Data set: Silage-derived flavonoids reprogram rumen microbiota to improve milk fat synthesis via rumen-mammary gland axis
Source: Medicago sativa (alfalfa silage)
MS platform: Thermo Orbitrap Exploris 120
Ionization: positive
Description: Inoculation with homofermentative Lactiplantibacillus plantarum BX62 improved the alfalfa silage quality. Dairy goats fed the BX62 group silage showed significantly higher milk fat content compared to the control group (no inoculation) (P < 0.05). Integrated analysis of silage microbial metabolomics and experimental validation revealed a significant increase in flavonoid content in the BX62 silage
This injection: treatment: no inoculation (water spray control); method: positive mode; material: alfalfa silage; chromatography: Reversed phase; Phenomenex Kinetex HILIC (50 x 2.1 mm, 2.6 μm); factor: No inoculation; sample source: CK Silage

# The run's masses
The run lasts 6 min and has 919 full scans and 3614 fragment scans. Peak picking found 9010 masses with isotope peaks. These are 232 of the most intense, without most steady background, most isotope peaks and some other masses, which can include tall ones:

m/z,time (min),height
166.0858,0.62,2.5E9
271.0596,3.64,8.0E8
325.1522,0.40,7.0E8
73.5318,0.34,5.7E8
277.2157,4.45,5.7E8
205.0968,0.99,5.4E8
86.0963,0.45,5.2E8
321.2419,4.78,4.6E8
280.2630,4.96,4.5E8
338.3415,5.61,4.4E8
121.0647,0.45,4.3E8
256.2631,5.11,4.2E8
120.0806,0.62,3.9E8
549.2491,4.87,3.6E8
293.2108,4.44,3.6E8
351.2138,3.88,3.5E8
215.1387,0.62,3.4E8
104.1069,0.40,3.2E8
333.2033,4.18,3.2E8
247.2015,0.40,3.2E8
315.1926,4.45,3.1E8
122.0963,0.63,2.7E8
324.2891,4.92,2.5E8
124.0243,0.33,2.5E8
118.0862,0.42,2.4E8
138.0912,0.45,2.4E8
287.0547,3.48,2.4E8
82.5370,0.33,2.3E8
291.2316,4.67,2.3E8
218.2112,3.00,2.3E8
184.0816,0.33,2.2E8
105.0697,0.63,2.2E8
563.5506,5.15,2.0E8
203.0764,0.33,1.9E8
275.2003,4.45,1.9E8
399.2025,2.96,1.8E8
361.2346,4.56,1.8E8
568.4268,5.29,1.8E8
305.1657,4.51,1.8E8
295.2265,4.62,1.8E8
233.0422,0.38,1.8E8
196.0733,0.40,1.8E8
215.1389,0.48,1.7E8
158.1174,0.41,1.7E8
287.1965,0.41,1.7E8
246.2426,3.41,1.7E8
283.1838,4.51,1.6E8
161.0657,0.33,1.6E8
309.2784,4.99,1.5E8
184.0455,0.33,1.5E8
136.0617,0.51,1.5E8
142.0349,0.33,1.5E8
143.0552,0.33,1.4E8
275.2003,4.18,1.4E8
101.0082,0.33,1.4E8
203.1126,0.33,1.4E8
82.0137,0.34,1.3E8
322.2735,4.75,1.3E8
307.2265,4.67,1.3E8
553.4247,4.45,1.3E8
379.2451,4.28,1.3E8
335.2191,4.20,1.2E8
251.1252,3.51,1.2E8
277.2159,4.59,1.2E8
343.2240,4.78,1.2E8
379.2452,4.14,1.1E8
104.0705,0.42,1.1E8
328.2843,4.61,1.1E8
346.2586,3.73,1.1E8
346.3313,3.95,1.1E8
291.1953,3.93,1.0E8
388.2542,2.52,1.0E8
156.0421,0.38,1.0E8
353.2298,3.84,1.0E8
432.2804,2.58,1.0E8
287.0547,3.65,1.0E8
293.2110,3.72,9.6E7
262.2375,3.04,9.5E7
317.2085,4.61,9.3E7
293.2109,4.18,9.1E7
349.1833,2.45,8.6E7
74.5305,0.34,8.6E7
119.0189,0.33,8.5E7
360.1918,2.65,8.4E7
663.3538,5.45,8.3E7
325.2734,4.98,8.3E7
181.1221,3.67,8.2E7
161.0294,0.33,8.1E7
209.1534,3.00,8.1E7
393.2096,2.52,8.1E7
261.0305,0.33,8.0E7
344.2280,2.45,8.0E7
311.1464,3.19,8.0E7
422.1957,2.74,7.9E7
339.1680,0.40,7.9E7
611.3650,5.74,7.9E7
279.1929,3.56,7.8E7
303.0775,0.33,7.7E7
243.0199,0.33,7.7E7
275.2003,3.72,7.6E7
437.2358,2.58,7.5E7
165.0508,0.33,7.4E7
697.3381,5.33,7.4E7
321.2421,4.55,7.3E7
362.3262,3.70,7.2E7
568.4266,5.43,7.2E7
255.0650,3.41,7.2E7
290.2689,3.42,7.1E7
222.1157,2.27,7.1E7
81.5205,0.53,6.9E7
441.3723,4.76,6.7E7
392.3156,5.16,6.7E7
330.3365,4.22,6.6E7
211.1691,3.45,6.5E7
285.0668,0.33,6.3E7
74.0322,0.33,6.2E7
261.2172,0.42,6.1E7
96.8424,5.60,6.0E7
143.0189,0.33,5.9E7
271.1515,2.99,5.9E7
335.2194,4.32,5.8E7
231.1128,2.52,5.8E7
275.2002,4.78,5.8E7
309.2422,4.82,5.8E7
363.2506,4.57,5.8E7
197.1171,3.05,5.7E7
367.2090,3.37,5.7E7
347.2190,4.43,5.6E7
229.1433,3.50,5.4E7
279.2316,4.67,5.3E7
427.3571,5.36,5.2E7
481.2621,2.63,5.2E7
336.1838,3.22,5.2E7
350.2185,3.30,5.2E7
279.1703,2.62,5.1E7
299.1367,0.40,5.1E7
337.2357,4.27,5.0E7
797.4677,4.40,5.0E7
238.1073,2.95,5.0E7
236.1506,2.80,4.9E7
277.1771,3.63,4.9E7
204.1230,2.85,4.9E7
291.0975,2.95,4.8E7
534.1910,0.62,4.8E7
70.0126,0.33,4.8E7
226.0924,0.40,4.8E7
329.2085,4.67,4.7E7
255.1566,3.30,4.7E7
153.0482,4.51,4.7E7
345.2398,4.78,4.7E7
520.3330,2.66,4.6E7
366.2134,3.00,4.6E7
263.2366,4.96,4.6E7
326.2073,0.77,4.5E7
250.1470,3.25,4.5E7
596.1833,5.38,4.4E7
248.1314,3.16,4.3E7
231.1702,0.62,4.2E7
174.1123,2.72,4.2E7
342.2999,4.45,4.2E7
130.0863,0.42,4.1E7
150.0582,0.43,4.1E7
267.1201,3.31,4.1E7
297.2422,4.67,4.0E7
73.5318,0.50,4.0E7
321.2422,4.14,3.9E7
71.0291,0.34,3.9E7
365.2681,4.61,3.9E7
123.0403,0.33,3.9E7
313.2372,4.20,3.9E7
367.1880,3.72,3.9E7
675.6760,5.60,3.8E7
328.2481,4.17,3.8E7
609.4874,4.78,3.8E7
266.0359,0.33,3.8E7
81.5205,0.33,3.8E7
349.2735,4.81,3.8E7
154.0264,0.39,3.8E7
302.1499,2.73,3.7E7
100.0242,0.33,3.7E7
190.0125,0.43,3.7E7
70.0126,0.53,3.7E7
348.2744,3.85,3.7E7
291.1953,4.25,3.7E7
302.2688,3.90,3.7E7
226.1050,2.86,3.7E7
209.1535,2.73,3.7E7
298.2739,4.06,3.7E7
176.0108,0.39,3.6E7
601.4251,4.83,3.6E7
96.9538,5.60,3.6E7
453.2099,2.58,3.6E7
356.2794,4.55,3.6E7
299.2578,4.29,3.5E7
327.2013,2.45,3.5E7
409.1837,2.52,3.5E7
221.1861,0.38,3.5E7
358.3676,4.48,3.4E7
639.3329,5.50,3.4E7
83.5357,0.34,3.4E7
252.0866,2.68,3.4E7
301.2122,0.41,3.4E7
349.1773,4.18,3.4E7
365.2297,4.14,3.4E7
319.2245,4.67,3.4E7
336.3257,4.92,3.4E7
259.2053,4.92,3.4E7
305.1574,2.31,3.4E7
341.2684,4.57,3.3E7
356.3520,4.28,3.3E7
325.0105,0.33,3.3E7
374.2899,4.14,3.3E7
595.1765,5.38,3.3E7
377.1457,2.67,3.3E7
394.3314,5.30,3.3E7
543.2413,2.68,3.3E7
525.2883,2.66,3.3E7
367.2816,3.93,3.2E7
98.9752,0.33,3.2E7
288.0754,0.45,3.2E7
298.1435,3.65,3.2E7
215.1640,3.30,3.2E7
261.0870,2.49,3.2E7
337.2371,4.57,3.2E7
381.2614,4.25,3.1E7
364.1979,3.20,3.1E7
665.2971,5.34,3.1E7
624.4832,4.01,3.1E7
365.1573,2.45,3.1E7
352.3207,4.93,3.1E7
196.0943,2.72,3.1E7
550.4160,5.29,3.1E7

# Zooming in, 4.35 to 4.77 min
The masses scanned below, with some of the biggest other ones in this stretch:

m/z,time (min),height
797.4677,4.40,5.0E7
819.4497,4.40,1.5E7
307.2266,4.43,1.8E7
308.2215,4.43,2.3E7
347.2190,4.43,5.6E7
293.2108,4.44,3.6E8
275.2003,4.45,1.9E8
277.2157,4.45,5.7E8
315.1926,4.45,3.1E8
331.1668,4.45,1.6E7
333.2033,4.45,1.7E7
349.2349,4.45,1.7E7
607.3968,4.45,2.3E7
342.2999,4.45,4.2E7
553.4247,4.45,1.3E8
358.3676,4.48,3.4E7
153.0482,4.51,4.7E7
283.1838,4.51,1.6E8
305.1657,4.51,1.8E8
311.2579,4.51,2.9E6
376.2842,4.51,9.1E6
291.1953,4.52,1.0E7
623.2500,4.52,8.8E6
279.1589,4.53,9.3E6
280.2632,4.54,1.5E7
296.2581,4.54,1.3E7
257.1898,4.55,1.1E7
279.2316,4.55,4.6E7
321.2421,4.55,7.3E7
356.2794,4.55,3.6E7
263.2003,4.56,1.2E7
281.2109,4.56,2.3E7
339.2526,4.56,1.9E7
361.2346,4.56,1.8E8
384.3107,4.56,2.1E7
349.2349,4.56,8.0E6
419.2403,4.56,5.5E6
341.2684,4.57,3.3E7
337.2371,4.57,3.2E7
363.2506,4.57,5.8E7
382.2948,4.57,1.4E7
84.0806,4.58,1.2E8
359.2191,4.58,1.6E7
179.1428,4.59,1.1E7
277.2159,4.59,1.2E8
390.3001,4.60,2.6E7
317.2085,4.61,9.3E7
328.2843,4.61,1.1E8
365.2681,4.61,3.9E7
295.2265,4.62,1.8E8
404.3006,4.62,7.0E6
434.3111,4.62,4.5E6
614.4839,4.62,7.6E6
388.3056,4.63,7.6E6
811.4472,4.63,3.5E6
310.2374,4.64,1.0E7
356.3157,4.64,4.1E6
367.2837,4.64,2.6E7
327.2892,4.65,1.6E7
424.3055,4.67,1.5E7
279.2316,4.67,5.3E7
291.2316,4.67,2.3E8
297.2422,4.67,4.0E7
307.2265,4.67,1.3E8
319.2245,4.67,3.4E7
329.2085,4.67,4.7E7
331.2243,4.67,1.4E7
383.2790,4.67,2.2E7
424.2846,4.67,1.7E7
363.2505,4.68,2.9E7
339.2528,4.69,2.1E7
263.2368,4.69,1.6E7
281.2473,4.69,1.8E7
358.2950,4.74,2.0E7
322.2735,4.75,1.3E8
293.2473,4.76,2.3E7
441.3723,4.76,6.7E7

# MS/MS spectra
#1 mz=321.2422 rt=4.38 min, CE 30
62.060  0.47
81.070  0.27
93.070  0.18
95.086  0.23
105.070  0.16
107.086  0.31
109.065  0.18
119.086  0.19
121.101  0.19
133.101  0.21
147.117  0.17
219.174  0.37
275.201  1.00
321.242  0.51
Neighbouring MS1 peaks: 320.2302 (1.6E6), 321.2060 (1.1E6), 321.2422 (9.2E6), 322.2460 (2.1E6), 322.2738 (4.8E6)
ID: Composition C20H33O3+; not identified further. Confidence 0.99.
Fragment ions:
  81.070: C6H9+
  93.070: C7H9+
  95.086: C7H11+
  105.070: C8H9+
  107.086: C8H11+
  109.065: C7H9O+
  119.086: C9H11+
  121.101: C9H13+
  133.101: C10H13+
  147.117: C11H15+
  219.174: C15H23O+
  275.201: C18H27O2+ (loss of C2H6O)
  321.242: C20H33O3+ precursor

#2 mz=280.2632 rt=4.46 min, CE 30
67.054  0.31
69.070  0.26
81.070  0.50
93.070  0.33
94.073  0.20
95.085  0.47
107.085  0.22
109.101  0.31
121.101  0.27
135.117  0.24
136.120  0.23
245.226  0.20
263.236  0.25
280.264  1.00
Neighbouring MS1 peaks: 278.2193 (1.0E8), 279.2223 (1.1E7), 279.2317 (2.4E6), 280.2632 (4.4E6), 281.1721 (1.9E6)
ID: Composition C18H34NO+; not identified further. Confidence 1.00. Likely class: Fatty Acyls.
Fragment ions:
  67.054: C5H7+
  69.070: C5H9+
  81.070: C6H9+
  93.070: C7H9+
  95.085: C7H11+
  107.085: C8H11+
  109.101: C8H13+
  121.101: C9H13+
  135.117: C10H15+
  245.226: C18H29+ (loss of H2O + NH3)
  263.236: C18H31O+ (loss of NH3)
  280.264: C18H34NO+ precursor

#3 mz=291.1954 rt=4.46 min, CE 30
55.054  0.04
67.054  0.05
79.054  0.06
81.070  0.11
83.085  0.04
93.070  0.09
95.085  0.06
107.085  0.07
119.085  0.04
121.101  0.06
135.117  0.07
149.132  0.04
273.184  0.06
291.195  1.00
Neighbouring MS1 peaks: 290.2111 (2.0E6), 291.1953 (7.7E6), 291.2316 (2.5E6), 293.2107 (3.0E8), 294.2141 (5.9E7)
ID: Composition C18H27O3+; not identified further. Confidence 1.00.
Fragment ions:
  55.054: C4H7+
  67.054: C5H7+
  79.054: C6H7+
  81.070: C6H9+
  83.085: C6H11+
  93.070: C7H9+
  95.085: C7H11+
  107.085: C8H11+
  119.085: C9H11+
  121.101: C9H13+
  135.117: C10H15+
  149.132: C11H17+
  273.184: C18H25O2+ (loss of H2O)
  291.195: C18H27O3+ precursor

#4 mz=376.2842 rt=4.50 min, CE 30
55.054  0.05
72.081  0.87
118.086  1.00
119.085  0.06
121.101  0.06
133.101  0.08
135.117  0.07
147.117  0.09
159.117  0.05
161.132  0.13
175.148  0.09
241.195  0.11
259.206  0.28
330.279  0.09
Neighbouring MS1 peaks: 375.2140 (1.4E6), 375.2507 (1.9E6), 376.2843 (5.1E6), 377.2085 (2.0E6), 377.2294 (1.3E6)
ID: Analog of FA 18:4 amide of leucine; mass difference -14.0157, -CH2. (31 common, 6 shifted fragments) That gives C23H37NO3 ([M+H]+). Probably one CH2 fewer (demethylated form or lower homolog); the site is not known.
Fragment ions:
  55.054: C4H7+
  72.081: C4H10N+
  118.086: C5H12NO2+
  119.085: C9H11+
  121.101: C9H13+
  133.101: C10H13+
  135.117: C10H15+
  147.117: C11H15+
  159.117: C12H15+
  161.132: C12H17+
  175.148: C13H19+
  241.195: C18H25+
  259.206: C18H27O+
  330.279: C22H36NO+ (loss of CH2O2)

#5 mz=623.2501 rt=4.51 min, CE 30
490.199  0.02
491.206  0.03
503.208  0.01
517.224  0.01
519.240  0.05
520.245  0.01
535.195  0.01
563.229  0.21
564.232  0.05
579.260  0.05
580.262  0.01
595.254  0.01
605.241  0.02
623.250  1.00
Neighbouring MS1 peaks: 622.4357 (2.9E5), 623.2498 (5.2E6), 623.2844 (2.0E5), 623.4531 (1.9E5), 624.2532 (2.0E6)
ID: C35H35N4O7+; most likely C35H34N4O7 as [M+H]+. No structure assigned. Confidence 0.97. Likely class: Tetrapyrroles and derivatives.
Fragment ions:
  519.240: C32H31N4O3+
  563.229: C33H31N4O5+ (loss of C2H4O2)
  579.260: C34H35N4O5+ (loss of CO2)
  595.254: C34H35N4O6+ (loss of CO)
  605.241: C35H33N4O6+ (loss of H2O)
  623.250: C35H35N4O7+ precursor
Ranked candidates for C35H34N4O7 [M+H]+:
  CCC1=C(C)c2cc3nc(cc4[nH]c(c5c6[nH]c(cc1n2)c(C)c6C(=O)OC5=O)C(CCC(=O)OC)C4C)C(C)=C3C=CC(=O)O: 0.16
  C=CC1=C(C)C2=NC1=CC1=NC(=CC3=NC4=C(C5=NC(=C2)C(C)C5CCC(=O)O)C(O)(C(=O)OC)OC(=O)C4=C3C)C(CC)=C1C (in silico): 0.08
  other: 0.76

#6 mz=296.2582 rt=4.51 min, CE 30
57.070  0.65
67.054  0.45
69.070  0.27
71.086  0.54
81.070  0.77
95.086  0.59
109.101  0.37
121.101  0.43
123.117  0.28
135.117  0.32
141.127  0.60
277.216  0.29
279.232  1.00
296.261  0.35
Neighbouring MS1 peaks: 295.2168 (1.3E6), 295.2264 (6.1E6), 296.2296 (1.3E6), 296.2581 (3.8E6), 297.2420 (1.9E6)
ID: Composition C18H34NO2+; not identified further. Confidence 1.00.
Fragment ions:
  57.070: C4H9+
  67.054: C5H7+
  69.070: C5H9+
  71.086: C5H11+
  81.070: C6H9+
  95.086: C7H11+
  109.101: C8H13+
  121.101: C9H13+
  123.117: C9H15+
  135.117: C10H15+
  141.127: C9H17O+
  279.232: C18H31O2+ (loss of NH3)
  296.261: C18H34NO2+ precursor

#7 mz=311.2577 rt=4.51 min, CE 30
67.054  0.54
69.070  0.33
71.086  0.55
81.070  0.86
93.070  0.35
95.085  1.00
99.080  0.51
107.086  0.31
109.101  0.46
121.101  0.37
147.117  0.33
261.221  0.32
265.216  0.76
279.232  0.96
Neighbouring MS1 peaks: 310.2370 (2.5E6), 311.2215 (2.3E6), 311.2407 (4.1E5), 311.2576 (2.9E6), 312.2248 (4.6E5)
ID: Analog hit: 8-hydroxy-8-(3-octyloxiran-2-yl)octanoic acid | CCCCCCCCC1OC1C(O)CCCCCCC(=O)O | [M+H-H2O]+ | delta +14.0157 | +CH2. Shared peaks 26, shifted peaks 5. Ion formula C19H35O3+. Treat the relationship as a lead only.
Fragment ions:
  67.054: C5H7+
  69.070: C5H9+
  71.086: C5H11+
  81.070: C6H9+
  93.070: C7H9+
  95.085: C7H11+
  99.080: C6H11O+
  107.086: C8H11+
  109.101: C8H13+
  121.101: C9H13+
  147.117: C11H15+
  261.221: C18H29O+
  279.232: C18H31O2+ (loss of CH4O)

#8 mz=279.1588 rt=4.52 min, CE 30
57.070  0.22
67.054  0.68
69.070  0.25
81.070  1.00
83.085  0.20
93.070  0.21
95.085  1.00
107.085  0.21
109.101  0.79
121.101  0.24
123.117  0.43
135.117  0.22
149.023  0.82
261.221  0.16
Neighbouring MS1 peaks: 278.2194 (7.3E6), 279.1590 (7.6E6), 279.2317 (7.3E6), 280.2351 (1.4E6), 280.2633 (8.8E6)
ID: C16H23O4+; most likely C16H22O4 as [M+H]+. No structure assigned. Confidence 0.98.
Fragment ions:
  57.070: C4H9+
  67.054: C5H7+
  69.070: C5H9+
  81.070: C6H9+
  83.085: C6H11+
  93.070: C7H9+
  95.085: C7H11+
  107.085: C8H11+
  109.101: C8H13+
  121.101: C9H13+
  123.117: C9H15+
  135.117: C10H15+
  149.023: C8H5O3+

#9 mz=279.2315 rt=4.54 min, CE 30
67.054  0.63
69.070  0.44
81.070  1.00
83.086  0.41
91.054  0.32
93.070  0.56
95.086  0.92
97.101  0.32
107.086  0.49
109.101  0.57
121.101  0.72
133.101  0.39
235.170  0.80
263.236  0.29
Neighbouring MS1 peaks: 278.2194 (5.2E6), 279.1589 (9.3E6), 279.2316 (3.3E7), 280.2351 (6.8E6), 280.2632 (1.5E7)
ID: Composition C18H31O2+; not identified further. Confidence 0.99.
Fragment ions:
  67.054: C5H7+
  69.070: C5H9+
  81.070: C6H9+
  83.086: C6H11+
  91.054: C7H7+
  93.070: C7H9+
  95.086: C7H11+
  97.101: C7H13+
  107.086: C8H11+
  109.101: C8H13+
  121.101: C9H13+
  133.101: C10H13+
  235.170: C15H23O2+ (loss of C3H8)

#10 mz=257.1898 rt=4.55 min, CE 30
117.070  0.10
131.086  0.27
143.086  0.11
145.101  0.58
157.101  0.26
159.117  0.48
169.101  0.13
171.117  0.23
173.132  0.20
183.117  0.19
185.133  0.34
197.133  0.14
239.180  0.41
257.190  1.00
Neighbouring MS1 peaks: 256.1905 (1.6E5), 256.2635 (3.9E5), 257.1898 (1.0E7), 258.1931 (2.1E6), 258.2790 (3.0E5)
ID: Composition C18H25O+; not identified further. Confidence 1.00.
Fragment ions:
  117.070: C9H9+
  131.086: C10H11+
  143.086: C11H11+
  145.101: C11H13+
  157.101: C12H13+
  159.117: C12H15+ (loss of C6H10O)
  169.101: C13H13+ (loss of C5H12O)
  171.117: C13H15+ (loss of C5H10O)
  173.132: C13H17+ (loss of C5H8O)
  183.117: C14H15+ (loss of C4H10O)
  185.133: C14H17+ (loss of C4H8O)
  197.133: C15H17+ (loss of C3H8O)
  239.180: C18H23+ (loss of H2O)
  257.190: C18H25O+ precursor

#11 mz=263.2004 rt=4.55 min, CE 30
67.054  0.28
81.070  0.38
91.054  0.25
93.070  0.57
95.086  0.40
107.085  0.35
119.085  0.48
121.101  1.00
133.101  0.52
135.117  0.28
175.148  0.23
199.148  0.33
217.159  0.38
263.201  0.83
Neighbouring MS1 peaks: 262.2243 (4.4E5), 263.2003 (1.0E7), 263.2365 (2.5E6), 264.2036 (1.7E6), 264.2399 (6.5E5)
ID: Composition C17H27O2+; not identified further. Confidence 1.00.
Fragment ions:
  67.054: C5H7+
  81.070: C6H9+
  91.054: C7H7+
  93.070: C7H9+
  95.086: C7H11+
  107.085: C8H11+
  119.085: C9H11+
  121.101: C9H13+
  133.101: C10H13+
  135.117: C10H15+
  175.148: C13H19+ (loss of C4H8O2)
  199.148: C15H19+
  217.159: C15H21O+ (loss of C2H6O)
  263.201: C17H27O2+ precursor

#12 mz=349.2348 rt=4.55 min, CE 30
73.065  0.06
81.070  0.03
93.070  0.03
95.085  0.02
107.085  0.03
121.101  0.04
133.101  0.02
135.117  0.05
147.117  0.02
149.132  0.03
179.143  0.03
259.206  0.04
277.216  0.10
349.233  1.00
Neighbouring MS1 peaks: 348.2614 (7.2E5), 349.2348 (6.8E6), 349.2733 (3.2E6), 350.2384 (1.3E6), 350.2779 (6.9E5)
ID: Composition C19H34NaO4+; not identified further. Another ion of the same compound would help confirm this. Confidence 0.97.
Fragment ions:
  73.065: C4H9O+
  81.070: C6H9+
  93.070: C7H9+
  95.085: C7H11+
  107.085: C8H11+
  121.101: C9H13+
  133.101: C10H13+
  135.117: C10H15+
  147.117: C11H15+
  149.132: C11H17+
  179.143: C12H19O+
  259.206: C18H27O+
  277.216: C18H29O2+
  349.233: C19H34NaO4+ precursor

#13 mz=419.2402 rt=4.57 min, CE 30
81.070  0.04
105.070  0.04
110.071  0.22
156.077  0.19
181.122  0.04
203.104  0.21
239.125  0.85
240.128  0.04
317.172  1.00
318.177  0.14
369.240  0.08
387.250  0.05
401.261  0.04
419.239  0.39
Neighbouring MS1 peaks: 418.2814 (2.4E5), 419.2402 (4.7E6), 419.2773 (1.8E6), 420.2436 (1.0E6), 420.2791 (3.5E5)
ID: Ion formula probably C22H36NaO6+. Confidence 0.78.
Fragment ions:
  81.070: C6H9+
  181.122: C11H17O2+
  203.104: C11H16NaO2+
  239.125: C11H20NaO4+
  317.172: C17H26NaO4+
  419.239: C22H36NaO6+ precursor

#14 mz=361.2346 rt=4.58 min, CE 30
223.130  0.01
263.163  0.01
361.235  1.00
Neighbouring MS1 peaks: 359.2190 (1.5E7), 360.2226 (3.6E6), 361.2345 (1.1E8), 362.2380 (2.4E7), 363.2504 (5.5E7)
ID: Composition C20H34NaO4+; not identified further. Confidence 0.99.
Fragment ions:
  223.130: C11H20NaO3+
  263.163: C16H23O3+
  361.235: C20H34NaO4+ precursor

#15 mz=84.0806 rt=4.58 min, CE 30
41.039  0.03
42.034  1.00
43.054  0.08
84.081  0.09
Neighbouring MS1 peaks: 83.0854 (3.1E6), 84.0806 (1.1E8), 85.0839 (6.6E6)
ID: Composition C5H10N+; not identified further. Confidence 0.99. Likely class: Organonitrogen compounds. May be an in-source fragment.
Fragment ions:
  42.034: C2H4N+ (loss of C3H6)
  43.054: C3H7+ (loss of C2H3N)
  84.081: C5H10N+ precursor

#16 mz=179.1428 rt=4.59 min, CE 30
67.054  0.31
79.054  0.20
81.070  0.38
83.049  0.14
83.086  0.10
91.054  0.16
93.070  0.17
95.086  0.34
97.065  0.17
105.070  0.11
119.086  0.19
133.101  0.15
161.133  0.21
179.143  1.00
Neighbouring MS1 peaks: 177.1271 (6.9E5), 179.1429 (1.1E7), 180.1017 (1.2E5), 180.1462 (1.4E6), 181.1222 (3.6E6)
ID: Composition C12H19O+; not identified further. Confidence 1.00.
Fragment ions:
  67.054: C5H7+
  79.054: C6H7+
  81.070: C6H9+ (loss of C6H10O)
  83.049: C5H7O+ (loss of C7H12)
  83.086: C6H11+ (loss of C6H8O)
  91.054: C7H7+ (loss of C5H12O)
  93.070: C7H9+ (loss of C5H10O)
  95.086: C7H11+ (loss of C5H8O)
  97.065: C6H9O+ (loss of C6H10)
  105.070: C8H9+ (loss of C4H10O)
  119.086: C9H11+ (loss of C3H8O)
  133.101: C10H13+ (loss of C2H6O)
  161.133: C12H17+ (loss of H2O)
  179.143: C12H19O+ precursor

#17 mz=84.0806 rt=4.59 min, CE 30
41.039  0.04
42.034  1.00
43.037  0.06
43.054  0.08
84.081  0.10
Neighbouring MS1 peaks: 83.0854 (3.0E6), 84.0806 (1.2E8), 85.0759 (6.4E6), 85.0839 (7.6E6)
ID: Composition C5H10N+; not identified further. Confidence 0.99. Likely class: Organonitrogen compounds. May be an in-source fragment.
Fragment ions:
  42.034: C2H4N+ (loss of C3H6)
  43.054: C3H7+ (loss of C2H3N)
  84.081: C5H10N+ precursor

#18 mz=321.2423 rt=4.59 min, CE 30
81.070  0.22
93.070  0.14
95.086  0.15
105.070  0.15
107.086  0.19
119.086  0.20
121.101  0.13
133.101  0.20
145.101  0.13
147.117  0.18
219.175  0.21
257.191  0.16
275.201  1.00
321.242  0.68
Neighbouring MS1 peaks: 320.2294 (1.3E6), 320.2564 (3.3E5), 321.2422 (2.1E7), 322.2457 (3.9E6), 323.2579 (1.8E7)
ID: Composition C20H33O3+; not identified further. May be an in-source fragment. Confidence 1.00.
Fragment ions:
  81.070: C6H9+
  93.070: C7H9+
  95.086: C7H11+
  105.070: C8H9+
  107.086: C8H11+
  119.086: C9H11+
  121.101: C9H13+
  133.101: C10H13+
  145.101: C11H13+
  147.117: C11H15+
  219.175: C15H23O+
  257.191: C18H25O+
  275.201: C18H27O2+ (loss of C2H6O)
  321.242: C20H33O3+ precursor

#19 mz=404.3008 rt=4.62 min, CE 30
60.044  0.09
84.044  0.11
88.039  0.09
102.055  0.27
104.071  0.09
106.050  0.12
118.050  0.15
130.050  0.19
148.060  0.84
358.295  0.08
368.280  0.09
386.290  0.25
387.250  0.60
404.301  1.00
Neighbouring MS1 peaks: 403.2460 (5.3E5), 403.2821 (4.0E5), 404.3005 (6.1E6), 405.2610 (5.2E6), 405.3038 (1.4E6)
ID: C21H42NO6+; most likely C21H41NO6 as [M+H]+. No structure assigned. Confidence 0.97.
Fragment ions:
  60.044: C2H6NO+
  84.044: C4H6NO+
  88.039: C3H6NO2+
  102.055: C4H8NO2+
  104.071: C4H10NO2+
  106.050: C3H8NO3+
  118.050: C4H8NO3+
  130.050: C5H8NO3+
  148.060: C5H10NO4+
  358.295: C20H40NO4+ (loss of CH2O2)
  368.280: C21H38NO4+ (loss of 2 H2O)
  386.290: C21H40NO5+ (loss of H2O)
  404.301: C21H42NO6+ precursor

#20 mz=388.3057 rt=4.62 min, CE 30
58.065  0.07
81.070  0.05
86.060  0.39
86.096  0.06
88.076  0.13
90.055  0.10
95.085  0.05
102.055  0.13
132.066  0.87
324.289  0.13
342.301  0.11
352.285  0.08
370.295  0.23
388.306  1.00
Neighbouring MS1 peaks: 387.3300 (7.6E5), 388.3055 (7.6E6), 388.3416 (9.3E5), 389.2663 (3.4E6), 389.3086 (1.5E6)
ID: C21H42NO5+; most likely C21H41NO5 as [M+H]+. No structure assigned. Confidence 0.83.
Fragment ions:
  58.065: C3H8N+
  81.070: C6H9+
  86.060: C4H8NO+
  86.096: C5H12N+
  88.076: C4H10NO+
  90.055: C3H8NO2+
  95.085: C7H11+
  102.055: C4H8NO2+
  132.066: C5H10NO3+
  324.289: C20H38NO2+ (loss of CH2O2 + H2O)
  342.301: C20H40NO3+ (loss of CH2O2)
  352.285: C21H38NO3+ (loss of 2 H2O)
  370.295: C21H40NO4+ (loss of H2O)
  388.306: C21H42NO5+ precursor

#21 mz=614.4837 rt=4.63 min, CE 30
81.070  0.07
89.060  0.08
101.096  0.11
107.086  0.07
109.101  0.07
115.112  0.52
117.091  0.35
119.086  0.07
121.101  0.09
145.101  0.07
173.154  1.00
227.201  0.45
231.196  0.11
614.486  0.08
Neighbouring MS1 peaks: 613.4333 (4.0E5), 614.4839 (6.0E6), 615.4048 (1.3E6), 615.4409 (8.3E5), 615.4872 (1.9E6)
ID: C31H68NO10+; most likely C31H64O10 as [M+NH4]+. No structure assigned. Confidence 0.92. Likely class: Organooxygen compounds.
Fragment ions:
  81.070: C6H9+
  89.060: C4H9O2+
  101.096: C6H13O+
  107.086: C8H11+
  109.101: C8H13+
  115.112: C7H15O+
  117.091: C6H13O2+
  119.086: C9H11+
  121.101: C9H13+
  145.101: C11H13+
  173.154: C10H21O2+
  227.201: C14H27O2+
  231.196: C13H27O3+
  614.486: C31H68NO10+ precursor
Ranked candidates for C31H64O10 [M+NH4]+:
  CCCCOCC(C)OCC(C)OCC(C)OCC(C)OCC(C)OCC(C)OCC(C)OCC(C)OCC(C)O: 0.43
  CCCCOC(C)COC(C)COC(C)COC(C)COC(C)COC(C)COC(C)COC(C)COC(C)CO: 0.14
  other: 0.43

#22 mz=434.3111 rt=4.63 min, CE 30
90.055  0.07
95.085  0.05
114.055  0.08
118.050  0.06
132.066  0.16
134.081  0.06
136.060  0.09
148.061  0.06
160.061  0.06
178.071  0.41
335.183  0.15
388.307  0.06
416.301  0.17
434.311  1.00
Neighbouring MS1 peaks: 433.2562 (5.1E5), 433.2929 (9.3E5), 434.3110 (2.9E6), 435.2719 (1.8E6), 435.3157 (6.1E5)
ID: Ion formula probably C22H44NO7+. Confidence 0.86.
Fragment ions:
  90.055: C3H8NO2+
  95.085: C7H11+
  114.055: C5H8NO2+
  118.050: C4H8NO3+
  132.066: C5H10NO3+
  134.081: C5H12NO3+
  136.060: C4H10NO4+
  148.061: C5H10NO4+
  160.061: C6H10NO4+
  178.071: C6H12NO5+
  388.307: C21H42NO5+ (loss of CH2O2)
  416.301: C22H42NO6+ (loss of H2O)
  434.311: C22H44NO7+ precursor

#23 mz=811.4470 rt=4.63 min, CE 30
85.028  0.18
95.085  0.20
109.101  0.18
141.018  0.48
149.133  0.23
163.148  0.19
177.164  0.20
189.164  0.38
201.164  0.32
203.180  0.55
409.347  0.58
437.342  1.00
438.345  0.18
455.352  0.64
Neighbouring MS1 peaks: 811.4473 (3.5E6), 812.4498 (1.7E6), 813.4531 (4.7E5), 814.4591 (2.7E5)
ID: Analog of (3beta,5xi,9xi)-3-{[2-O-(beta-D-Glucopyranosyl)-beta-D-glucopyranosyl]oxy}-23-hydroxyolean-12-en-28-oic acid (CC1(C)CCC2(C(=O)O)CCC3(C)C(=CCC4C5(C)CCC(OC6OC(CO)C(O)C(O)C6OC6OC(CO)C(O)C(O)C6O)C(C)(CO)C5CCC43C)C2C1); mass difference +13.9793, +O -H2. (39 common, 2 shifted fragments) Likely C42H66O15, observed as [M+H]+. Reads as CH2 oxidized to a carbonyl.
Fragment ions:
  85.028: C4H5O2+
  95.085: C7H11+
  109.101: C8H13+
  141.018: C6H5O4+
  149.133: C11H17+
  163.148: C12H19+
  177.164: C13H21+
  189.164: C14H21+
  201.164: C15H21+
  203.180: C15H23+
  409.347: C29H45O+
  437.342: C30H45O2+
  455.352: C30H47O3+

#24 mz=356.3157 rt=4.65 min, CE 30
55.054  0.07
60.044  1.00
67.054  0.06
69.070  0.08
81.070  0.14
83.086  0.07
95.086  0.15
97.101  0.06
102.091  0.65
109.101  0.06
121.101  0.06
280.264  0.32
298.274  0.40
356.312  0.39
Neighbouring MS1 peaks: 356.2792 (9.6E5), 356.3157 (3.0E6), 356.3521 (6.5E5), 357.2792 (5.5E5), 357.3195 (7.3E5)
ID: Composition C21H42NO3+; not identified further. Confidence 0.93.
Fragment ions:
  55.054: C4H7+
  60.044: C2H6NO+
  67.054: C5H7+
  69.070: C5H9+
  81.070: C6H9+
  83.086: C6H11+
  95.086: C7H11+
  97.101: C7H13+
  102.091: C5H12NO+
  109.101: C8H13+
  121.101: C9H13+
  280.264: C18H34NO+ (loss of C3H8O2)
  298.274: C18H36NO2+ (loss of C3H6O)
  356.312: C21H42NO3+ precursor

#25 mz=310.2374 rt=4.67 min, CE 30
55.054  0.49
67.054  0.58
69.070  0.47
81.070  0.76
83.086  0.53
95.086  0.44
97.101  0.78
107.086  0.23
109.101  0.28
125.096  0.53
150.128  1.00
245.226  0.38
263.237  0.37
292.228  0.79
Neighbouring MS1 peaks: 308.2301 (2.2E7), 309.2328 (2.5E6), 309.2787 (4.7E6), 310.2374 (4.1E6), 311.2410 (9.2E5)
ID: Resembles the [M+H-2H2O]+ spectrum of bempedoic acid (CC(C)(CCCCCC(O)CCCCCC(C)(C)C(=O)O)C(=O)O, m/z 309.2424); the precursor differs by +N -CH. (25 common, 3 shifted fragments) That gives C18H32NO3+. The link is tentative.
Fragment ions:
  55.054: C4H7+
  67.054: C5H7+
  69.070: C5H9+
  81.070: C6H9+
  83.086: C6H11+
  95.086: C7H11+
  97.101: C7H13+
  107.086: C8H11+
  109.101: C8H13+
  125.096: C8H13O+
  150.128: C10H16N+
  292.228: C18H30NO2+ (loss of H2O)

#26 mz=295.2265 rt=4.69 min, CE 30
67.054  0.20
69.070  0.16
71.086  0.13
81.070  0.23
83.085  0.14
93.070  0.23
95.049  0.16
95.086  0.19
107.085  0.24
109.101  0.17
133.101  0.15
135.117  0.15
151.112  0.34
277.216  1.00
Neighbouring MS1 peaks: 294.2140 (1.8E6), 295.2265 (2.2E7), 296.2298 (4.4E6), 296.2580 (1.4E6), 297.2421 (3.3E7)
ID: C18H31O3+; most likely C18H30O3 as [M+H]+. No structure assigned. Confidence 0.91. Likely class: Fatty Acyls.
Fragment ions:
  67.054: C5H7+
  69.070: C5H9+
  71.086: C5H11+
  81.070: C6H9+
  83.085: C6H11+
  93.070: C7H9+
  95.049: C6H7O+
  95.086: C7H11+
  107.085: C8H11+
  109.101: C8H13+
  133.101: C10H13+
  135.117: C10H15+
  151.112: C10H15O+
  277.216: C18H29O2+ (loss of H2O)

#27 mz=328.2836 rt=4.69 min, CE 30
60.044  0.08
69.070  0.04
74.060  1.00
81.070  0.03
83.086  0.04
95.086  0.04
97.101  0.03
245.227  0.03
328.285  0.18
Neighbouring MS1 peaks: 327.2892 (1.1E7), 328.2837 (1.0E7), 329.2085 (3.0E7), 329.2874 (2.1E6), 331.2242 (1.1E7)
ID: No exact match. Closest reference: 3-hydroxyhexadecanoyl serine, CCCCCCCCCCCCCC(O)CC(=O)NC(CO)C(=O)O ([M+H]+ 360.2744), shifted by -31.9898 (-O2). 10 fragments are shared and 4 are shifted. So [M+H]+ of C19H37NO3. Probably two oxygens fewer; the site is not known. Treat the relationship as a lead only.
Fragment ions:
  60.044: C2H6NO+
  69.070: C5H9+
  74.060: C3H8NO+
  81.070: C6H9+
  83.086: C6H11+
  95.086: C7H11+
  97.101: C7H13+
  328.285: C19H38NO3+ precursor

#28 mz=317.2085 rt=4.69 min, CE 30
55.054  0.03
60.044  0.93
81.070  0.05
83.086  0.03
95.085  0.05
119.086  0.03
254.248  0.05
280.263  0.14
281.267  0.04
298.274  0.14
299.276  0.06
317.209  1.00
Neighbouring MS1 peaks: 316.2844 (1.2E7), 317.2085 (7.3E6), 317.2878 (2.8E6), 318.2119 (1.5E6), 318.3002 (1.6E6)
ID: Comes out with scan 26, and the two masses fit one molecule, C18H30O3, as [M+H]+ there and [M+Na]+ here. The ion is then C18H30NaO3+.

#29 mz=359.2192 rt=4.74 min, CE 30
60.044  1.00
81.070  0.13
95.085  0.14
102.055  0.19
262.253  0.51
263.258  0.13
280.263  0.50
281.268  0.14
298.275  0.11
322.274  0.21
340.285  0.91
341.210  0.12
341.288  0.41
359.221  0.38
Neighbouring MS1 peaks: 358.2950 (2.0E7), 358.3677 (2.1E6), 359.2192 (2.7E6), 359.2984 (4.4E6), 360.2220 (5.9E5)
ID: Composition C20H32NaO4+; not identified further. Another ion of the same compound would help confirm this. Some main peaks are unassigned, so the spectrum may be mixed. The spectrum may be mixed.

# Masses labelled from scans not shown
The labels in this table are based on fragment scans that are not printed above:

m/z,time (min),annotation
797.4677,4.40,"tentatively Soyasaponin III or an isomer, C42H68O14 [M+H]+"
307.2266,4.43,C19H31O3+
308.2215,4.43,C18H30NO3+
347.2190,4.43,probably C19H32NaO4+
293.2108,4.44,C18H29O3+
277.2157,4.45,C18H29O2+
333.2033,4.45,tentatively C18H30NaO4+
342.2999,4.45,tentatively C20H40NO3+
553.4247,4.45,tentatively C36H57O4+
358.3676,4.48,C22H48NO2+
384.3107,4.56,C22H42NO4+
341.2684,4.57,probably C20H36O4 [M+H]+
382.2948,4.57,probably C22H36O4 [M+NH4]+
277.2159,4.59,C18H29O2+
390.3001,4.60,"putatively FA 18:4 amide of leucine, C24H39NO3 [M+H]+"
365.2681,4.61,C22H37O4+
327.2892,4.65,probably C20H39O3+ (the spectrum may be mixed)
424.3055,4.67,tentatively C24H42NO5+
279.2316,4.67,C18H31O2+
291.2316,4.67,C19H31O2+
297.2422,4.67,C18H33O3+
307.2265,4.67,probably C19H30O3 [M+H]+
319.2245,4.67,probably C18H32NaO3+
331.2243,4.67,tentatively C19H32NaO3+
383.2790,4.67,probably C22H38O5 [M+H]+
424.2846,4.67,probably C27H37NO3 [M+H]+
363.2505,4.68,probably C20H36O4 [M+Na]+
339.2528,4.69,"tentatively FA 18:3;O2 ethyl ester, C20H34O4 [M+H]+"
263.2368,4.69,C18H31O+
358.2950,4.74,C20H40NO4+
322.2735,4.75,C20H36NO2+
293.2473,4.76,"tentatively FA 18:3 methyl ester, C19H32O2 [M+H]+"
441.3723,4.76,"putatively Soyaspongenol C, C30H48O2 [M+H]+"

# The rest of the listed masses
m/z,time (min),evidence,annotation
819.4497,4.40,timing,probably [M+Na]+ of the molecule that gives 797.4677 (tentatively Soyasaponin III or an isomer)
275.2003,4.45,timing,probably [M+H-H2O]+ of the molecule that gives 293.2108 (C18H28O3)
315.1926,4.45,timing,probably [M+Na]+ of the molecule that gives 293.2108 (C18H28O3)
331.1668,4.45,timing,probably [M+K]+ of the molecule that gives 293.2108 (C18H28O3)
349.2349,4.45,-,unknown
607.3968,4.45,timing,probably [2M+Na]+ of the molecule that gives 293.2108 (C18H28O3)
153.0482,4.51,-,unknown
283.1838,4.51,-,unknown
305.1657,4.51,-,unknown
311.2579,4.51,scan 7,C19H35O3+
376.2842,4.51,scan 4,probably C23H37NO3 [M+H]+
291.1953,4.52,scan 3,C18H27O3+
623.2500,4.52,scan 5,probably C35H34N4O7 [M+H]+
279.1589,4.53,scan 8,probably C16H22O4 [M+H]+
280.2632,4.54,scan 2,C18H34NO+
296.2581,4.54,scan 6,C18H34NO2+
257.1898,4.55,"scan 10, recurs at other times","C18H25O+ (perhaps background, or a peak's tail)"
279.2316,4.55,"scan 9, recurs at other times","C18H31O2+ (perhaps background, or a peak's tail)"
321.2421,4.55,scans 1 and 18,C20H33O3+
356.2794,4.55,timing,probably [M+NH4]+ of the molecule that gives 361.2346 (C20H34O4)
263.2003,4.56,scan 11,C17H27O2+
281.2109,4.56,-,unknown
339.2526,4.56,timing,probably [M+H]+ of the molecule that gives 361.2346 (C20H34O4)
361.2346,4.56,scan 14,"C20H34NaO4+, which with 339.2526 and 356.2794 fits [M+Na]+ of C20H34O4"
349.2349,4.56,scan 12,probably C19H34NaO4+
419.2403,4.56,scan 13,tentatively C22H36NaO6+
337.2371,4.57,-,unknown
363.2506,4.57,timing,probably [M+Na]+ of the molecule that gives 341.2684 (C20H36O4)
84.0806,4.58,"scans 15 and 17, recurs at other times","C5H10N+ (perhaps background, or a peak's tail)"
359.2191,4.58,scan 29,probably C20H32NaO4+ (the spectrum may be mixed)
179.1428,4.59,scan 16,C12H19O+
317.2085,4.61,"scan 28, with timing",probably [M+Na]+ of the molecule that gives 295.2265 (C18H30O3)
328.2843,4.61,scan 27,probably C19H37NO3 [M+H]+
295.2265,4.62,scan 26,probably C18H30O3 [M+H]+
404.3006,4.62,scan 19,probably C21H41NO6 [M+H]+
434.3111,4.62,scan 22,tentatively C22H44NO7+
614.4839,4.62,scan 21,probably C31H64O10 [M+NH4]+
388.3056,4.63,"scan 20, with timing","C21H42NO5+, probably an in-source fragment of the molecule that gives 434.3111 (tentatively C22H44NO7+)"
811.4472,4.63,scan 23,probably C42H66O15 [M+H]+
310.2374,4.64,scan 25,C18H32NO3+
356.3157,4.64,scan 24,C21H42NO3+
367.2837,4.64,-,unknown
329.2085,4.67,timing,probably [M+Na]+ of the molecule that gives 307.2265 (C19H30O3)
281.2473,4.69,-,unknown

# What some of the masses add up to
- At 4.40 min, 2 masses probably come from one molecule, tentatively Soyasaponin III or an isomer (C42H68O14): 797.4677 [M+H]+ and 819.4497 [M+Na]+.
- At 4.44 min, 5 masses probably come from one molecule, C18H28O3: 293.2108 [M+H]+, 315.1926 [M+Na]+, 331.1668 [M+K]+, 275.2003 [M+H-H2O]+ and 607.3968 [2M+Na]+.
- At 4.56 min, 3 masses probably come from one molecule, C20H34O4: 361.2346 [M+Na]+, 339.2526 [M+H]+ and 356.2794 [M+NH4]+.
- At 4.57 min, 2 masses probably come from one molecule, C20H36O4: 341.2684 [M+H]+ and 363.2506 [M+Na]+.
- At 4.62 min, 2 masses probably come from one molecule, C18H30O3: 295.2265 [M+H]+ and 317.2085 [M+Na]+.
- At 4.67 min, 2 masses probably come from one molecule, C19H30O3: 307.2265 [M+H]+ and 329.2085 [M+Na]+.